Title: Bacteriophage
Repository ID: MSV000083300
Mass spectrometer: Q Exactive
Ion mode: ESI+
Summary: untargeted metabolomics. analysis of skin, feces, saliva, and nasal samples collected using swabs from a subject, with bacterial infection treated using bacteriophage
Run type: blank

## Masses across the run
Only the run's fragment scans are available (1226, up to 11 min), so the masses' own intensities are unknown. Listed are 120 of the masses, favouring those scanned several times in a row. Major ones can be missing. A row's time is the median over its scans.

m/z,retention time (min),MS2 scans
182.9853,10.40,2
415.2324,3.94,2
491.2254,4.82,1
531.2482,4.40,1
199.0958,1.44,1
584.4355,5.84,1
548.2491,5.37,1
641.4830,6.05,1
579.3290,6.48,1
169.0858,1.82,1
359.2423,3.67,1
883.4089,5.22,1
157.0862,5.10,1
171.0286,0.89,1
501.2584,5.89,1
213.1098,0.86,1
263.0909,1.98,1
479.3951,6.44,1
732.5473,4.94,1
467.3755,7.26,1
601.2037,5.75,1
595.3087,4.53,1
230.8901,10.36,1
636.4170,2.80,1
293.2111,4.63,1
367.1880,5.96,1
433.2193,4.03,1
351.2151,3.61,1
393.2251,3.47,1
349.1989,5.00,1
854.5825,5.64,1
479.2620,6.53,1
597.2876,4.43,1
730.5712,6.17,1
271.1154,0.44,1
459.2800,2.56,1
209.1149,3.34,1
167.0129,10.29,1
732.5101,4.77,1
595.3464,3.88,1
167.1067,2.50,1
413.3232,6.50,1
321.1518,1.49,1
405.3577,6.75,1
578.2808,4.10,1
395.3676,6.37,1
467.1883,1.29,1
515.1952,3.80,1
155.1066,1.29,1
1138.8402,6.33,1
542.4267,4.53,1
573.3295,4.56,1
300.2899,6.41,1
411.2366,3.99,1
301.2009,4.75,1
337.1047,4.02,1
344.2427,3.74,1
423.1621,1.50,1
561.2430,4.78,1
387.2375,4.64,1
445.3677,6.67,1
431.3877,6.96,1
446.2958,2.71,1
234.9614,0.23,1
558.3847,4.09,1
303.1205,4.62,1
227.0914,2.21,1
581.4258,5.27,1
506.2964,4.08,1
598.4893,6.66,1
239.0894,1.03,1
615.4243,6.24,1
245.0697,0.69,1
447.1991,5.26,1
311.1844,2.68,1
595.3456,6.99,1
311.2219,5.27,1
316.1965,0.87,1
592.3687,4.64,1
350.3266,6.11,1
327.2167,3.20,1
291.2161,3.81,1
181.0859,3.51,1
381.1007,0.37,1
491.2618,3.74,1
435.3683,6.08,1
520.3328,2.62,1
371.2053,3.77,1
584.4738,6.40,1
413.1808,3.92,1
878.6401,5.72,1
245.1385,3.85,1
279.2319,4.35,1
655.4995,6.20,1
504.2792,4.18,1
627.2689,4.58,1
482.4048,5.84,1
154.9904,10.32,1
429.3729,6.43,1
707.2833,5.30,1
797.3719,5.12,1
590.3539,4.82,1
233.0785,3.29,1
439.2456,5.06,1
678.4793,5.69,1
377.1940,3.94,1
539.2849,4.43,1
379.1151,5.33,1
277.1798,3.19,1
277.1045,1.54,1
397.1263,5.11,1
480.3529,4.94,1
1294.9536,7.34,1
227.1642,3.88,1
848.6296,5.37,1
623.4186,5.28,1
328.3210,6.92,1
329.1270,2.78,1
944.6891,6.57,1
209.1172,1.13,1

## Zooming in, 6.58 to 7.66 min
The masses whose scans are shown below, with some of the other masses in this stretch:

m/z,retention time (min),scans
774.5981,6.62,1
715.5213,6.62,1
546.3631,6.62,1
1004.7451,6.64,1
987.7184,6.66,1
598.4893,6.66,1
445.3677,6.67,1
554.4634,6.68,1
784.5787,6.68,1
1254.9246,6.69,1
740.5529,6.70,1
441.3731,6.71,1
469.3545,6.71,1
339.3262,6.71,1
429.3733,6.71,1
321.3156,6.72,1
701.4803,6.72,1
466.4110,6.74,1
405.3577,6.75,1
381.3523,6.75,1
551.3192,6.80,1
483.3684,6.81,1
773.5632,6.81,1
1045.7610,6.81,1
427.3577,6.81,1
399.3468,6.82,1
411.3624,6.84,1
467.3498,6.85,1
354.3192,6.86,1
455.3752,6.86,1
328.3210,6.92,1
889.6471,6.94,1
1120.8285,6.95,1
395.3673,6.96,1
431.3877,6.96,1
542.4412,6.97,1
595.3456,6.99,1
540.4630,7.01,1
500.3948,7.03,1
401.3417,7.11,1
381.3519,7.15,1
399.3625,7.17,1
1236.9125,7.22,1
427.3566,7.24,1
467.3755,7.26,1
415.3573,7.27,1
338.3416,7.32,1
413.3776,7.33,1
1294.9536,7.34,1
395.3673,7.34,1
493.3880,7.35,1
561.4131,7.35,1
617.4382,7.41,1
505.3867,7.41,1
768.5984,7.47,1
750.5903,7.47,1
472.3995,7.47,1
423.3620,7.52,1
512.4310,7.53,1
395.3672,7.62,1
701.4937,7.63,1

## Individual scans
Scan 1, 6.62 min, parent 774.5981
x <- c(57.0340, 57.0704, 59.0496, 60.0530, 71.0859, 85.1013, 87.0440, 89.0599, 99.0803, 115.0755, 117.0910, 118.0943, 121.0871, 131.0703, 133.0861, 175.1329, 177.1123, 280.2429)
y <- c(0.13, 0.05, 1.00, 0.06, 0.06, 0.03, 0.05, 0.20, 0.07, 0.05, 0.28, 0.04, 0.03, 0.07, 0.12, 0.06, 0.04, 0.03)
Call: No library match. No formula scored well. Fragments with one fitting formula: 133.0861 C6H13O3+, 131.0703 C6H11O3+, 117.0910 C6H13O2+, 99.0803 C6H11O+, 89.0599 C4H9O2+, 71.0859 C5H11+, 59.0496 C3H7O+, 57.0704 C4H9+, 57.0340 C3H5O+.

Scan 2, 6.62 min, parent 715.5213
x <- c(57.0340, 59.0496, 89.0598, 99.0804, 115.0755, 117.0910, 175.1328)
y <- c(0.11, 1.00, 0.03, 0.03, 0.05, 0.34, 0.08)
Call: Tentatively PPG (12), CC(O)COC(C)COC(C)COC(C)COC(C)COC(C)COC(C)COC(C)COC(C)COC(C)COC(C)COC(C)CO (C36H74O13, [M+H]+). Estimated probability 0.70. Likely class: Organooxygen compounds.
Candidates for C36H74O13 [M+H]+, with the chance of each: PPG (12), CC(O)COC(C)COC(C)COC(C)COC(C)COC(C)COC(C)COC(C)COC(C)COC(C)COC(C)COC(C)CO: 0.70; not listed: 0.30
Annotated peaks: m/z 175.1328 C9H19O3+; m/z 117.0910 C6H13O2+; m/z 115.0755 C6H11O2+; m/z 59.0496 C3H7O+; m/z 57.0340 C3H5O+

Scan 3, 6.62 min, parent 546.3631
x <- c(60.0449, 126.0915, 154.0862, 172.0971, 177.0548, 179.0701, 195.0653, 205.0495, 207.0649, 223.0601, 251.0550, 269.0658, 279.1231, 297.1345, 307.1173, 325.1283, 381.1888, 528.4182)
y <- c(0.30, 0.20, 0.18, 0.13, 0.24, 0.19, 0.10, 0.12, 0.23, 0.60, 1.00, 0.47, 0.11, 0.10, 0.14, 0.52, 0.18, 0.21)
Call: Ion formula probably C28H52NO9+. Estimated probability 0.88.
Annotated peaks: m/z 279.1231 C15H19O5+; m/z 269.0658 C12H13O7+; m/z 251.0550 C12H11O6+; m/z 223.0601 C11H11O5+; m/z 207.0649 C11H11O4+; m/z 205.0495 C11H9O4+; m/z 195.0653 C10H11O4+; m/z 179.0701 C10H11O3+; m/z 177.0548 C10H9O3+; m/z 172.0971 C8H14NO3+; m/z 154.0862 C8H12NO2+

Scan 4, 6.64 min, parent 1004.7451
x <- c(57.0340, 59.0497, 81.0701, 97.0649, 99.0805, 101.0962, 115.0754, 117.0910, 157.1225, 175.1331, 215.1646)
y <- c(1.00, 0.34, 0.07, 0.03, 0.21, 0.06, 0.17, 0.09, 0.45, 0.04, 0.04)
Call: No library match. No formula scored well. Fragments with one fitting formula: 157.1225 C9H17O2+, 117.0910 C6H13O2+, 115.0754 C6H11O2+, 101.0962 C6H13O+, 99.0805 C6H11O+, 81.0701 C6H9+, 59.0497 C3H7O+, 57.0340 C3H5O+.

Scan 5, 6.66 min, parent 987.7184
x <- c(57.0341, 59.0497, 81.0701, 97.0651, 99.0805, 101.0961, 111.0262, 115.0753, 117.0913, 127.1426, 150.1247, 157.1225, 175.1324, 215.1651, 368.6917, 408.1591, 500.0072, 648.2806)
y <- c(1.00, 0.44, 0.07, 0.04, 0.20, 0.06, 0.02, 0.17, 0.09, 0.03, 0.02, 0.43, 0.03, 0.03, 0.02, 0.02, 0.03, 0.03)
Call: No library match. No formula scored well. Fragments with one fitting formula: 157.1225 C9H17O2+, 117.0913 C6H13O2+, 115.0753 C6H11O2+, 101.0961 C6H13O+, 99.0805 C6H11O+, 81.0701 C6H9+, 59.0497 C3H7O+, 57.0341 C3H5O+.

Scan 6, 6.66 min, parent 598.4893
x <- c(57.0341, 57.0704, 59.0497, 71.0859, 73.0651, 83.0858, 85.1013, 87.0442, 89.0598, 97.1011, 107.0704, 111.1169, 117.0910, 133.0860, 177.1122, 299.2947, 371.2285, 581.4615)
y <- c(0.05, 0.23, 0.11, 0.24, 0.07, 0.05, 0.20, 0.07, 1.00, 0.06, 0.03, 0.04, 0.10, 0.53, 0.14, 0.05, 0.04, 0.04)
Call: [M+NH4]+ of C31H64O9; a weak lead is CCCCCCCCCCCCCCCOCCOCCOCCOCCOCCOCCOCCOCCO or something close to it. Estimated probability 0.64. Likely class: Organooxygen compounds.
Annotated peaks: m/z 581.4615 C31H65O9+; m/z 371.2285 C16H35O9+; m/z 299.2947 C19H39O2+; m/z 117.0910 C6H13O2+; m/z 111.1169 C8H15+; m/z 97.1011 C7H13+; m/z 87.0442 C4H7O2+; m/z 85.1013 C6H13+; m/z 83.0858 C6H11+; m/z 73.0651 C4H9O+; m/z 71.0859 C5H11+; m/z 59.0497 C3H7O+; m/z 57.0704 C4H9+; m/z 57.0341 C3H5O+

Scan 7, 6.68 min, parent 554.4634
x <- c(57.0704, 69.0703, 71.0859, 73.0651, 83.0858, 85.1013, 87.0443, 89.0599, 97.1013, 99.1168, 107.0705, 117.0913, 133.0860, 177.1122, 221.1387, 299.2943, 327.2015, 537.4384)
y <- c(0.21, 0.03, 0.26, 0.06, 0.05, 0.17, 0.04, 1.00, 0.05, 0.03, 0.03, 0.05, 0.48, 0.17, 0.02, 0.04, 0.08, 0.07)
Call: [M+NH4]+ of C29H60O8; a weak lead is CCCCCCCCCCCCCCCOCCOCCOCCOCCOCCOCCOCCO or something close to it. Estimated probability 0.65.
Annotated peaks: m/z 537.4384 C29H61O8+; m/z 327.2015 C14H31O8+; m/z 299.2943 C19H39O2+; m/z 117.0913 C6H13O2+; m/z 97.1013 C7H13+; m/z 85.1013 C6H13+; m/z 83.0858 C6H11+; m/z 73.0651 C4H9O+; m/z 71.0859 C5H11+; m/z 57.0704 C4H9+

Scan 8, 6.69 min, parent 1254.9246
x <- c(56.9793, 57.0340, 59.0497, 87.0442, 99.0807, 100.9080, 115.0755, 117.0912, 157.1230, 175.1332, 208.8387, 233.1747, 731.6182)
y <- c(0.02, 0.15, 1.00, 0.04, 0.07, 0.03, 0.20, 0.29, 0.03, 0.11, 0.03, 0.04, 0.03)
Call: Likely CC(O)COC(C)COC(C)COC(C)COC(C)COC(C)COC(C)COC(C)COC(C)COC(C)COC(C)COC(C)COC(C)COC(C)COC(C)COC(C)COC(C)COC(C)COC(C)COC(C)COC(C)CO (C63H128O22, [M+NH4]+). Estimated probability 0.74.
Candidates for C63H128O22 [M+NH4]+, with the chance of each: CC(O)COC(C)COC(C)COC(C)COC(C)COC(C)COC(C)COC(C)COC(C)COC(C)COC(C)COC(C)COC(C)COC(C)COC(C)COC(C)COC(C)COC(C)COC(C)COC(C)COC(C)CO: 0.74; not listed: 0.26
Annotated peaks: m/z 175.1332 C9H19O3+; m/z 117.0912 C6H13O2+; m/z 115.0755 C6H11O2+; m/z 99.0807 C6H11O+; m/z 59.0497 C3H7O+; m/z 57.0340 C3H5O+

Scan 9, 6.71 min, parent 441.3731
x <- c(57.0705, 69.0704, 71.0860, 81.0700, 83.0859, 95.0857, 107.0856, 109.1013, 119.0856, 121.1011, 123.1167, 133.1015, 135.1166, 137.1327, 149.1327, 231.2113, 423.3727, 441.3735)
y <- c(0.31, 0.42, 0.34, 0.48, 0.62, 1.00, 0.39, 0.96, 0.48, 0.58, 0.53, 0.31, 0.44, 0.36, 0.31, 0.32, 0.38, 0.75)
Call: The ion is C30H49O2+. Estimated probability 0.96. Likely class: Prenol lipids. A better scan would help confirm this.
Annotated peaks: m/z 441.3735 C30H49O2+ (precursor); m/z 231.2113 C17H27+; m/z 149.1327 C11H17+; m/z 137.1327 C10H17+; m/z 135.1166 C10H15+; m/z 133.1015 C10H13+; m/z 123.1167 C9H15+; m/z 121.1011 C9H13+; m/z 119.0856 C9H11+; m/z 109.1013 C8H13+; m/z 107.0856 C8H11+; m/z 95.0857 C7H11+; m/z 83.0859 C6H11+; m/z 81.0700 C6H9+; m/z 71.0860 C5H11+; m/z 69.0704 C5H9+; m/z 57.0705 C4H9+

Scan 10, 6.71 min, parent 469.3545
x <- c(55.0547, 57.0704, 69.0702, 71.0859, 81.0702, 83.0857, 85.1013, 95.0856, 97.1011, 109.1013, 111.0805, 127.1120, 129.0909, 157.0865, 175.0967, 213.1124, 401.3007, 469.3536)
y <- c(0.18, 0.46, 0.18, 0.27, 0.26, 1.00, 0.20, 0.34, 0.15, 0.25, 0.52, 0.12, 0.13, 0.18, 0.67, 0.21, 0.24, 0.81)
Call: Ion formula probably C27H49O6+. Estimated probability 0.88.
Annotated peaks: m/z 469.3536 C27H49O6+ (precursor); m/z 213.1124 C11H17O4+; m/z 175.0967 C8H15O4+; m/z 157.0865 C8H13O3+; m/z 129.0909 C7H13O2+; m/z 127.1120 C8H15O+; m/z 111.0805 C7H11O+; m/z 109.1013 C8H13+; m/z 97.1011 C7H13+; m/z 95.0856 C7H11+; m/z 85.1013 C6H13+; m/z 83.0857 C6H11+; m/z 81.0702 C6H9+; m/z 71.0859 C5H11+; m/z 69.0702 C5H9+; m/z 57.0704 C4H9+; m/z 55.0547 C4H7+

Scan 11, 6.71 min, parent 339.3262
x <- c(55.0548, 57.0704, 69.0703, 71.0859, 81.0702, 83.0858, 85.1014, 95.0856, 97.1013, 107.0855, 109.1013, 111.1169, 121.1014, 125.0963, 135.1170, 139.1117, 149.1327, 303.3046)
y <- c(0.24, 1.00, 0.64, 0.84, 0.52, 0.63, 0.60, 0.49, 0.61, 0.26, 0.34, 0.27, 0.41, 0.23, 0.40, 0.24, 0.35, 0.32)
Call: C22H43O2+; most likely C22H44O3 as [M+H-H2O]+. No structure assigned. Estimated probability 0.83.
Annotated peaks: m/z 303.3046 C22H39+; m/z 149.1327 C11H17+; m/z 139.1117 C9H15O+; m/z 135.1170 C10H15+; m/z 125.0963 C8H13O+; m/z 121.1014 C9H13+; m/z 111.1169 C8H15+; m/z 109.1013 C8H13+; m/z 107.0855 C8H11+; m/z 97.1013 C7H13+; m/z 95.0856 C7H11+; m/z 85.1014 C6H13+; m/z 83.0858 C6H11+; m/z 81.0702 C6H9+; m/z 71.0859 C5H11+; m/z 69.0703 C5H9+; m/z 57.0704 C4H9+; m/z 55.0548 C4H7+

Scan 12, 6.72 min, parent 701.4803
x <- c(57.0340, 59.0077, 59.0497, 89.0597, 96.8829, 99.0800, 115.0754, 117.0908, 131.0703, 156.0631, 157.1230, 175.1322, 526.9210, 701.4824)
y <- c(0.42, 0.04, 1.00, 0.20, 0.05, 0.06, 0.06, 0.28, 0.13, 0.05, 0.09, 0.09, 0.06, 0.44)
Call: [M+Na]+ of C36H70O11; a weak lead is CCCCCCCCC=CCCCCCCCC(=O)OCCOCCOCCOCCOCCOCCOCCOCCOCCO or something close to it. Another ion of the same compound would help confirm this. Estimated probability 0.55.
Annotated peaks: m/z 701.4824 C36H70NaO11+ (precursor); m/z 175.1322 C9H19O3+; m/z 157.1230 C9H17O2+; m/z 131.0703 C6H11O3+; m/z 117.0908 C6H13O2+; m/z 115.0754 C6H11O2+; m/z 99.0800 C6H11O+; m/z 89.0597 C4H9O2+; m/z 59.0497 C3H7O+; m/z 57.0340 C3H5O+

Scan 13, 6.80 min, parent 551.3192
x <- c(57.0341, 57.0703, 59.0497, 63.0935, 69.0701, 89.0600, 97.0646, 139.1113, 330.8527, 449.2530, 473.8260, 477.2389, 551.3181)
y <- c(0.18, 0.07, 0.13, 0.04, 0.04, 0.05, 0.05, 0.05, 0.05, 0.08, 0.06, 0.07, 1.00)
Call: Ion formula probably C28H48NaO9+. Another ion of the same compound would help confirm this. Estimated probability 0.65.
Annotated peaks: m/z 551.3181 C28H48NaO9+ (precursor); m/z 449.2530 C25H37O7+; m/z 139.1113 C9H15O+; m/z 97.0646 C6H9O+; m/z 89.0600 C4H9O2+; m/z 69.0701 C5H9+; m/z 59.0497 C3H7O+; m/z 57.0703 C4H9+; m/z 57.0341 C3H5O+

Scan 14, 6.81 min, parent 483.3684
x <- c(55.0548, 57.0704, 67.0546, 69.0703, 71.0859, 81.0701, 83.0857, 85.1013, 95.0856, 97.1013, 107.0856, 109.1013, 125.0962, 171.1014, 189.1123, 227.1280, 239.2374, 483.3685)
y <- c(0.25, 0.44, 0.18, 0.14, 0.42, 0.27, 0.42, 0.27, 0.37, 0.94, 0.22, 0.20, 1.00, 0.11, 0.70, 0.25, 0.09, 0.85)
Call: Level 4: C28H50O6 | [M+H]+.
Annotated peaks: m/z 483.3685 C28H51O6+ (precursor); m/z 239.2374 C16H31O+; m/z 227.1280 C12H19O4+; m/z 189.1123 C9H17O4+; m/z 171.1014 C9H15O3+; m/z 125.0962 C8H13O+; m/z 109.1013 C8H13+; m/z 107.0856 C8H11+; m/z 97.1013 C7H13+; m/z 95.0856 C7H11+; m/z 85.1013 C6H13+; m/z 83.0857 C6H11+; m/z 81.0701 C6H9+; m/z 71.0859 C5H11+; m/z 69.0703 C5H9+; m/z 67.0546 C5H7+; m/z 57.0704 C4H9+; m/z 55.0548 C4H7+

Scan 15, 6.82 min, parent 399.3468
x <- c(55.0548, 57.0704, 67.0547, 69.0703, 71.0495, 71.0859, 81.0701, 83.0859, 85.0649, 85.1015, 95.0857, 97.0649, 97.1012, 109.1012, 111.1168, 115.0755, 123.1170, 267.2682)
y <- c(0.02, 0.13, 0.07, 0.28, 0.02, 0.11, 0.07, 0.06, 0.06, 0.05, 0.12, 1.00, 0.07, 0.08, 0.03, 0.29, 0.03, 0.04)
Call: C24H47O4+; most likely C24H46O4 as [M+H]+. No structure assigned. Estimated probability 0.85.
Annotated peaks: m/z 115.0755 C6H11O2+; m/z 109.1012 C8H13+; m/z 97.1012 C7H13+; m/z 97.0649 C6H9O+; m/z 95.0857 C7H11+; m/z 85.1015 C6H13+; m/z 85.0649 C5H9O+; m/z 83.0859 C6H11+; m/z 81.0701 C6H9+; m/z 71.0859 C5H11+; m/z 69.0703 C5H9+; m/z 67.0547 C5H7+; m/z 57.0704 C4H9+

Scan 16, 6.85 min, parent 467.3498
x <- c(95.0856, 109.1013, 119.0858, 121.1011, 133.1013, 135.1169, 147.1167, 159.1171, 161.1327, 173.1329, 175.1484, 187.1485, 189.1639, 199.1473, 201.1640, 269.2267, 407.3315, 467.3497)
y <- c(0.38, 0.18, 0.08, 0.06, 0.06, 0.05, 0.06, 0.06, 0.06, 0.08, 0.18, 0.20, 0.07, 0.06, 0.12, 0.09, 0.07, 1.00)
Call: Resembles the [M+H-H2O]+ spectrum of Trametenolic acid (CC(C)=CCCC(C(=O)O)C1CCC2(C)C3=C(CCC12C)C1(C)CCC(O)C(C)(C)C1CC3, m/z 439.3571); the precursor differs by +CO. That gives C31H47O3+. The scaffold is a hypothesis.
Annotated peaks: m/z 467.3497 C31H47O3+ (precursor); m/z 201.1640 C15H21+; m/z 199.1473 C15H19+; m/z 189.1639 C14H21+; m/z 187.1485 C14H19+; m/z 175.1484 C13H19+; m/z 173.1329 C13H17+; m/z 161.1327 C12H17+; m/z 159.1171 C12H15+; m/z 147.1167 C11H15+; m/z 135.1169 C10H15+; m/z 133.1013 C10H13+; m/z 121.1011 C9H13+; m/z 119.0858 C9H11+; m/z 109.1013 C8H13+; m/z 95.0856 C7H11+

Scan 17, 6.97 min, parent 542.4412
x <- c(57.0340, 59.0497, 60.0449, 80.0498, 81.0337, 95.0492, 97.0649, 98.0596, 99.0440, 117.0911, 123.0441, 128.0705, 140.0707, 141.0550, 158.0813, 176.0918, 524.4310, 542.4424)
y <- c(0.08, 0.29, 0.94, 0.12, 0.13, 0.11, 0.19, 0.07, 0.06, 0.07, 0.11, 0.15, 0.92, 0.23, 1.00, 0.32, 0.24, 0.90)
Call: Ion formula probably C31H60NO6+. Estimated probability 0.78.
Annotated peaks: m/z 542.4424 C31H60NO6+ (precursor); m/z 524.4310 C31H58NO5+; m/z 176.0918 C7H14NO4+; m/z 158.0813 C7H12NO3+; m/z 141.0550 C7H9O3+; m/z 140.0707 C7H10NO2+; m/z 128.0705 C6H10NO2+; m/z 123.0441 C7H7O2+; m/z 117.0911 C6H13O2+; m/z 99.0440 C5H7O2+; m/z 98.0596 C5H8NO+; m/z 97.0649 C6H9O+; m/z 95.0492 C6H7O+; m/z 81.0337 C5H5O+; m/z 80.0498 C5H6N+; m/z 60.0449 C2H6NO+; m/z 59.0497 C3H7O+; m/z 57.0340 C3H5O+

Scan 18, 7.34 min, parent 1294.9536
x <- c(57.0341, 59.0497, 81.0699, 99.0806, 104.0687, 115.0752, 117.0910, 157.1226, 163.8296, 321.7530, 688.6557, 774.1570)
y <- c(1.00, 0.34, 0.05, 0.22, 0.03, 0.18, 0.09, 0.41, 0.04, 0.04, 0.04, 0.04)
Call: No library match. No formula scored well. Fragments with one fitting formula: 157.1226 C9H17O2+, 117.0910 C6H13O2+, 115.0752 C6H11O2+, 99.0806 C6H11O+, 59.0497 C3H7O+, 57.0341 C3H5O+.

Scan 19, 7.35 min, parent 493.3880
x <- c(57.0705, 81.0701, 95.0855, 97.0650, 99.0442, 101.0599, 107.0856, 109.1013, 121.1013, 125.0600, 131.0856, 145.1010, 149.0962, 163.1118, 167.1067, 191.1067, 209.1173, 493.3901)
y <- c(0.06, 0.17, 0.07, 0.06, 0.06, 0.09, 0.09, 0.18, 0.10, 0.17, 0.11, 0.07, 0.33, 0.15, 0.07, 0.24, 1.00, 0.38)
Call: Ion formula probably C30H53O5+. Another ion of the same compound would help confirm this. Estimated probability 0.57.
Annotated peaks: m/z 493.3901 C30H53O5+ (precursor); m/z 209.1173 C12H17O3+; m/z 191.1067 C12H15O2+; m/z 167.1067 C10H15O2+; m/z 163.1118 C11H15O+; m/z 149.0962 C10H13O+; m/z 145.1010 C11H13+; m/z 131.0856 C10H11+; m/z 125.0600 C7H9O2+; m/z 121.1013 C9H13+; m/z 109.1013 C8H13+; m/z 107.0856 C8H11+; m/z 101.0599 C5H9O2+; m/z 99.0442 C5H7O2+; m/z 97.0650 C6H9O+; m/z 95.0855 C7H11+; m/z 81.0701 C6H9+; m/z 57.0705 C4H9+

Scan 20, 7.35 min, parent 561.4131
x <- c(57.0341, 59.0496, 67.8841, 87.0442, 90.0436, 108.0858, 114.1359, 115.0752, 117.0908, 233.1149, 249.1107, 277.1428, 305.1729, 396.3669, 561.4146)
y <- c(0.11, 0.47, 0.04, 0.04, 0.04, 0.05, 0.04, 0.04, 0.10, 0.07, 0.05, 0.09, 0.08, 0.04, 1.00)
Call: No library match. Candidate ion formulas, none certain: C32H58NaO6+ 0.14. Fragments with one fitting formula: 117.0908 C6H13O2+, 115.0752 C6H11O2+, 87.0442 C4H7O2+, 59.0496 C3H7O+, 57.0341 C3H5O+.

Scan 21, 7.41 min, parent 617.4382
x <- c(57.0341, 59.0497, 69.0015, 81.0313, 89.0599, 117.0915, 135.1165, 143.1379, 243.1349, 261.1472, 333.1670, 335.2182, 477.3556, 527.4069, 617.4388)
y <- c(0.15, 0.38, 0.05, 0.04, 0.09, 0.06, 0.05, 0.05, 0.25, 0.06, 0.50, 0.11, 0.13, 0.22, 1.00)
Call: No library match. Candidate ion formulas, none certain: C35H62NaO7+ 0.41. Fragments with one fitting formula: 135.1165 C10H15+, 117.0915 C6H13O2+, 89.0599 C4H9O2+, 59.0497 C3H7O+, 57.0341 C3H5O+.

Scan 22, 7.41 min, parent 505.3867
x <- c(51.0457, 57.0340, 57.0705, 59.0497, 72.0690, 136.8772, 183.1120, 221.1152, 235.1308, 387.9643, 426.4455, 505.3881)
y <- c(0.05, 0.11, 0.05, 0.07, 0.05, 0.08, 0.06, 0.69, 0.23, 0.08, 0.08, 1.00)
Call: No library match. Candidate ion formulas, none certain: C29H54NaO5+ 0.08. Fragments with one fitting formula: 59.0497 C3H7O+, 57.0705 C4H9+, 57.0340 C3H5O+.

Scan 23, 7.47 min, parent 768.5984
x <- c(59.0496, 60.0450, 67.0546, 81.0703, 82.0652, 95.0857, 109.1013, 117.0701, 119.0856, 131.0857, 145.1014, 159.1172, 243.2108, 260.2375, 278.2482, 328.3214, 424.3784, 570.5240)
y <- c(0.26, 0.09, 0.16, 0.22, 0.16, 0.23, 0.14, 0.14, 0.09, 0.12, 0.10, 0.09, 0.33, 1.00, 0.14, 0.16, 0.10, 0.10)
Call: A weak lead: HexCer 38:3;O3, C44H81NO9, [M+H]+. Estimated probability 0.86.
Annotated peaks: m/z 570.5240 C38H68NO2+; m/z 424.3784 C26H50NO3+; m/z 328.3214 C20H42NO2+; m/z 278.2482 C18H32NO+; m/z 260.2375 C18H30N+; m/z 243.2108 C18H27+; m/z 159.1172 C12H15+; m/z 145.1014 C11H13+; m/z 131.0857 C10H11+; m/z 119.0856 C9H11+; m/z 117.0701 C9H9+; m/z 109.1013 C8H13+; m/z 95.0857 C7H11+; m/z 82.0652 C5H8N+; m/z 81.0703 C6H9+; m/z 67.0546 C5H7+; m/z 60.0450 C2H6NO+; m/z 59.0496 C3H7O+

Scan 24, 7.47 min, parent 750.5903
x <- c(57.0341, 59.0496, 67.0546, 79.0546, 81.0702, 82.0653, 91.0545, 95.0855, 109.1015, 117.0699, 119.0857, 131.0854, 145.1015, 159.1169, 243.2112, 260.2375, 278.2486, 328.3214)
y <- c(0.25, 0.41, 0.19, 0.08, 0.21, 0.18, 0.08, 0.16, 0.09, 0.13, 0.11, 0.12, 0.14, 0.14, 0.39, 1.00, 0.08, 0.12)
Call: Comes out with scan 23, and the two masses fit one molecule, C44H81NO9, as [M+H]+ there and [M+H-H2O]+ here. That would make the ion C44H80NO8+.
Annotated peaks: m/z 328.3214 C20H42NO2+; m/z 278.2486 C18H32NO+; m/z 260.2375 C18H30N+; m/z 243.2112 C18H27+; m/z 159.1169 C12H15+; m/z 145.1015 C11H13+; m/z 131.0854 C10H11+; m/z 119.0857 C9H11+; m/z 117.0699 C9H9+; m/z 109.1015 C8H13+; m/z 95.0855 C7H11+; m/z 91.0545 C7H7+; m/z 82.0653 C5H8N+; m/z 81.0702 C6H9+; m/z 79.0546 C6H7+; m/z 67.0546 C5H7+; m/z 59.0496 C3H7O+; m/z 57.0341 C3H5O+

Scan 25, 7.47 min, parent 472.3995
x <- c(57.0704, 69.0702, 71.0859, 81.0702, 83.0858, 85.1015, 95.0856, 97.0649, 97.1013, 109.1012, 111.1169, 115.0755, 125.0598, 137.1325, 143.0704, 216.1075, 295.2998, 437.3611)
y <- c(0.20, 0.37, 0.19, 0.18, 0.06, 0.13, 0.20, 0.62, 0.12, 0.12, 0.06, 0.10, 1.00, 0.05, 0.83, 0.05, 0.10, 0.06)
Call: The ion is C27H54NO5+. Estimated probability 0.99.
Annotated peaks: m/z 295.2998 C20H39O+; m/z 143.0704 C7H11O3+; m/z 137.1325 C10H17+; m/z 125.0598 C7H9O2+; m/z 115.0755 C6H11O2+; m/z 111.1169 C8H15+; m/z 109.1012 C8H13+; m/z 97.1013 C7H13+; m/z 97.0649 C6H9O+; m/z 95.0856 C7H11+; m/z 85.1015 C6H13+; m/z 83.0858 C6H11+; m/z 81.0702 C6H9+; m/z 71.0859 C5H11+; m/z 69.0702 C5H9+; m/z 57.0704 C4H9+

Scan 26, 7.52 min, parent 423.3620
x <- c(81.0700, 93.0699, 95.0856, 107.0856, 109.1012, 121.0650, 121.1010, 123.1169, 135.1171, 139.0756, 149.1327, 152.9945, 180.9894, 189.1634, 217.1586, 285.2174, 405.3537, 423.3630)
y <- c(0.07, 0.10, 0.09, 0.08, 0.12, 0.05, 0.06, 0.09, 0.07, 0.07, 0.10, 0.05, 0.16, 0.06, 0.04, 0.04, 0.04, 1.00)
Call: Ion formula probably C30H47O+. Estimated probability 0.68.
Annotated peaks: m/z 423.3630 C30H47O+ (precursor); m/z 217.1586 C15H21O+; m/z 189.1634 C14H21+; m/z 149.1327 C11H17+; m/z 135.1171 C10H15+; m/z 123.1169 C9H15+; m/z 121.1010 C9H13+; m/z 121.0650 C8H9O+; m/z 109.1012 C8H13+; m/z 107.0856 C8H11+; m/z 95.0856 C7H11+; m/z 93.0699 C7H9+; m/z 81.0700 C6H9+

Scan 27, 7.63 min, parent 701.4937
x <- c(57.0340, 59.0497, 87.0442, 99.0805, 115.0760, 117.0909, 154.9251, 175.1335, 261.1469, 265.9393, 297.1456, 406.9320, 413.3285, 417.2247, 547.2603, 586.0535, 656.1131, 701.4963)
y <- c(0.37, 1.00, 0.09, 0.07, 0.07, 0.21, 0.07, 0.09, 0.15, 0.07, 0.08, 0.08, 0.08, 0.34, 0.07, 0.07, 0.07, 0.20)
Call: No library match. No formula scored well. Fragments with one fitting formula: 117.0909 C6H13O2+, 99.0805 C6H11O+, 87.0442 C4H7O2+, 59.0497 C3H7O+, 57.0340 C3H5O+.

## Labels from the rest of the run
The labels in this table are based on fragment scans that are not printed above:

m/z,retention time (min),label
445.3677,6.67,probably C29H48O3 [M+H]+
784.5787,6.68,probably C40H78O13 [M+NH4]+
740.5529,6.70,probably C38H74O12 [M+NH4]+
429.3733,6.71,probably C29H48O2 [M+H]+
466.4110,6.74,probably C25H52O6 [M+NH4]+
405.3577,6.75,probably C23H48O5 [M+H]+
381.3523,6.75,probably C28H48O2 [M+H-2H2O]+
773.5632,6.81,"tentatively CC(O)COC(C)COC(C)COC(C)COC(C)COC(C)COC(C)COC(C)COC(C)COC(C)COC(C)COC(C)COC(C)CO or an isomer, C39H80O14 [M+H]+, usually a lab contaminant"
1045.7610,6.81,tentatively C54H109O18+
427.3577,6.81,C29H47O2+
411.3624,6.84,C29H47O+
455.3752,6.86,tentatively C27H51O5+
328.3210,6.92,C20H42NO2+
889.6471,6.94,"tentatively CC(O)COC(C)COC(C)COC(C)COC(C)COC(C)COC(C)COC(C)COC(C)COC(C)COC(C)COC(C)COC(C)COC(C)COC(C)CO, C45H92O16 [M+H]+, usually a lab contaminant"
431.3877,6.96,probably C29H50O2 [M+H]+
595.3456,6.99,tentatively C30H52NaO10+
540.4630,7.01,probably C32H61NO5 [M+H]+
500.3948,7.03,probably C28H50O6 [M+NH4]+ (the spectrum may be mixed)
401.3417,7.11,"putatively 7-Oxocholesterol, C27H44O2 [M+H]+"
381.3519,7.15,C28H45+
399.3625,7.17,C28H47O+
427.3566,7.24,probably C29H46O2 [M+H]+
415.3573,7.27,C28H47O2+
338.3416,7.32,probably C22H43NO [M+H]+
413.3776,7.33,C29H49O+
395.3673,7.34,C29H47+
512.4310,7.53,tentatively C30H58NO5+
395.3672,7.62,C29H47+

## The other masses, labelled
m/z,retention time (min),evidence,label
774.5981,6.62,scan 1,unknown
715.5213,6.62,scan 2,"tentatively PPG (12), C36H74O13 [M+H]+, usually a lab contaminant"
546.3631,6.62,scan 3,tentatively C28H52NO9+
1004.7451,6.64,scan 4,unknown
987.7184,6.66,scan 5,unknown
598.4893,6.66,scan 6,"tentatively CCCCCCCCCCCCCCCOCCOCCOCCOCCOCCOCCOCCOCCO or an isomer, C31H64O9 [M+NH4]+, usually a lab contaminant"
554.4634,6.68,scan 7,"tentatively CCCCCCCCCCCCCCCOCCOCCOCCOCCOCCOCCOCCO or an isomer, C29H60O8 [M+NH4]+, usually a lab contaminant"
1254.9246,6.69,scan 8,"likely CC(O)COC(C)COC(C)COC(C)COC(C)COC(C)COC(C)COC(C)COC(C)COC(C)COC(C)COC(C)COC(C)COC(C)COC(C)COC(C)COC(C)COC(C)COC(C)COC(C)COC(C)CO, C63H128O22 [M+NH4]+, usually a lab contaminant"
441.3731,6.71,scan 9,probably C30H49O2+
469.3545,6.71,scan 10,tentatively C27H49O6+
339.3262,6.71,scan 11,probably C22H44O3 [M+H-H2O]+
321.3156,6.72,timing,probably [M+H-2H2O]+ of the molecule that gives 339.3262 (C22H44O3)
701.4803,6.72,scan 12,"tentatively CCCCCCCCC=CCCCCCCCC(=O)OCCOCCOCCOCCOCCOCCOCCOCCOCCO or an isomer, C36H70O11 [M+Na]+, usually a lab contaminant"
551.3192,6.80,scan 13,tentatively C28H48NaO9+
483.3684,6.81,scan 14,probably C28H50O6 [M+H]+
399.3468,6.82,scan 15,probably C24H46O4 [M+H]+
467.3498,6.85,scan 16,C31H47O3+
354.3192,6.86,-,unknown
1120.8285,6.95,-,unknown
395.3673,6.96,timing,probably [M+H-2H2O]+ of the molecule that gives 431.3877 (C29H50O2)
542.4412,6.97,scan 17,tentatively C31H60NO6+
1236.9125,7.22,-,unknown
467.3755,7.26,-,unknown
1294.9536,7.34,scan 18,unknown
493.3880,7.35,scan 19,tentatively C30H53O5+
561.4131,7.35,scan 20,unknown
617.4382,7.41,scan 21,unknown
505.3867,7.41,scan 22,unknown
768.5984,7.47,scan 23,"tentatively HexCer 38:3;O3, C44H81NO9 [M+H]+"
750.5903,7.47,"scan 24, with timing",probably [M+H-H2O]+ of the molecule that gives 768.5984 (tentatively HexCer 38:3;O3)
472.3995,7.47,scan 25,C27H54NO5+
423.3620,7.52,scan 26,tentatively C30H47O+
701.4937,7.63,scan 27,unknown

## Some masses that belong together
- At 6.71 min, 2 masses probably come from one molecule, C22H44O3: 339.3262 [M+H-H2O]+ and 321.3156 [M+H-2H2O]+.
- At 6.96 min, 2 masses probably come from one molecule, C29H50O2: 431.3877 [M+H]+ and 395.3673 [M+H-2H2O]+.
- At 7.47 min, 2 masses probably come from one molecule, tentatively HexCer 38:3;O3 (C44H81NO9): 768.5984 [M+H]+ and 750.5903 [M+H-H2O]+.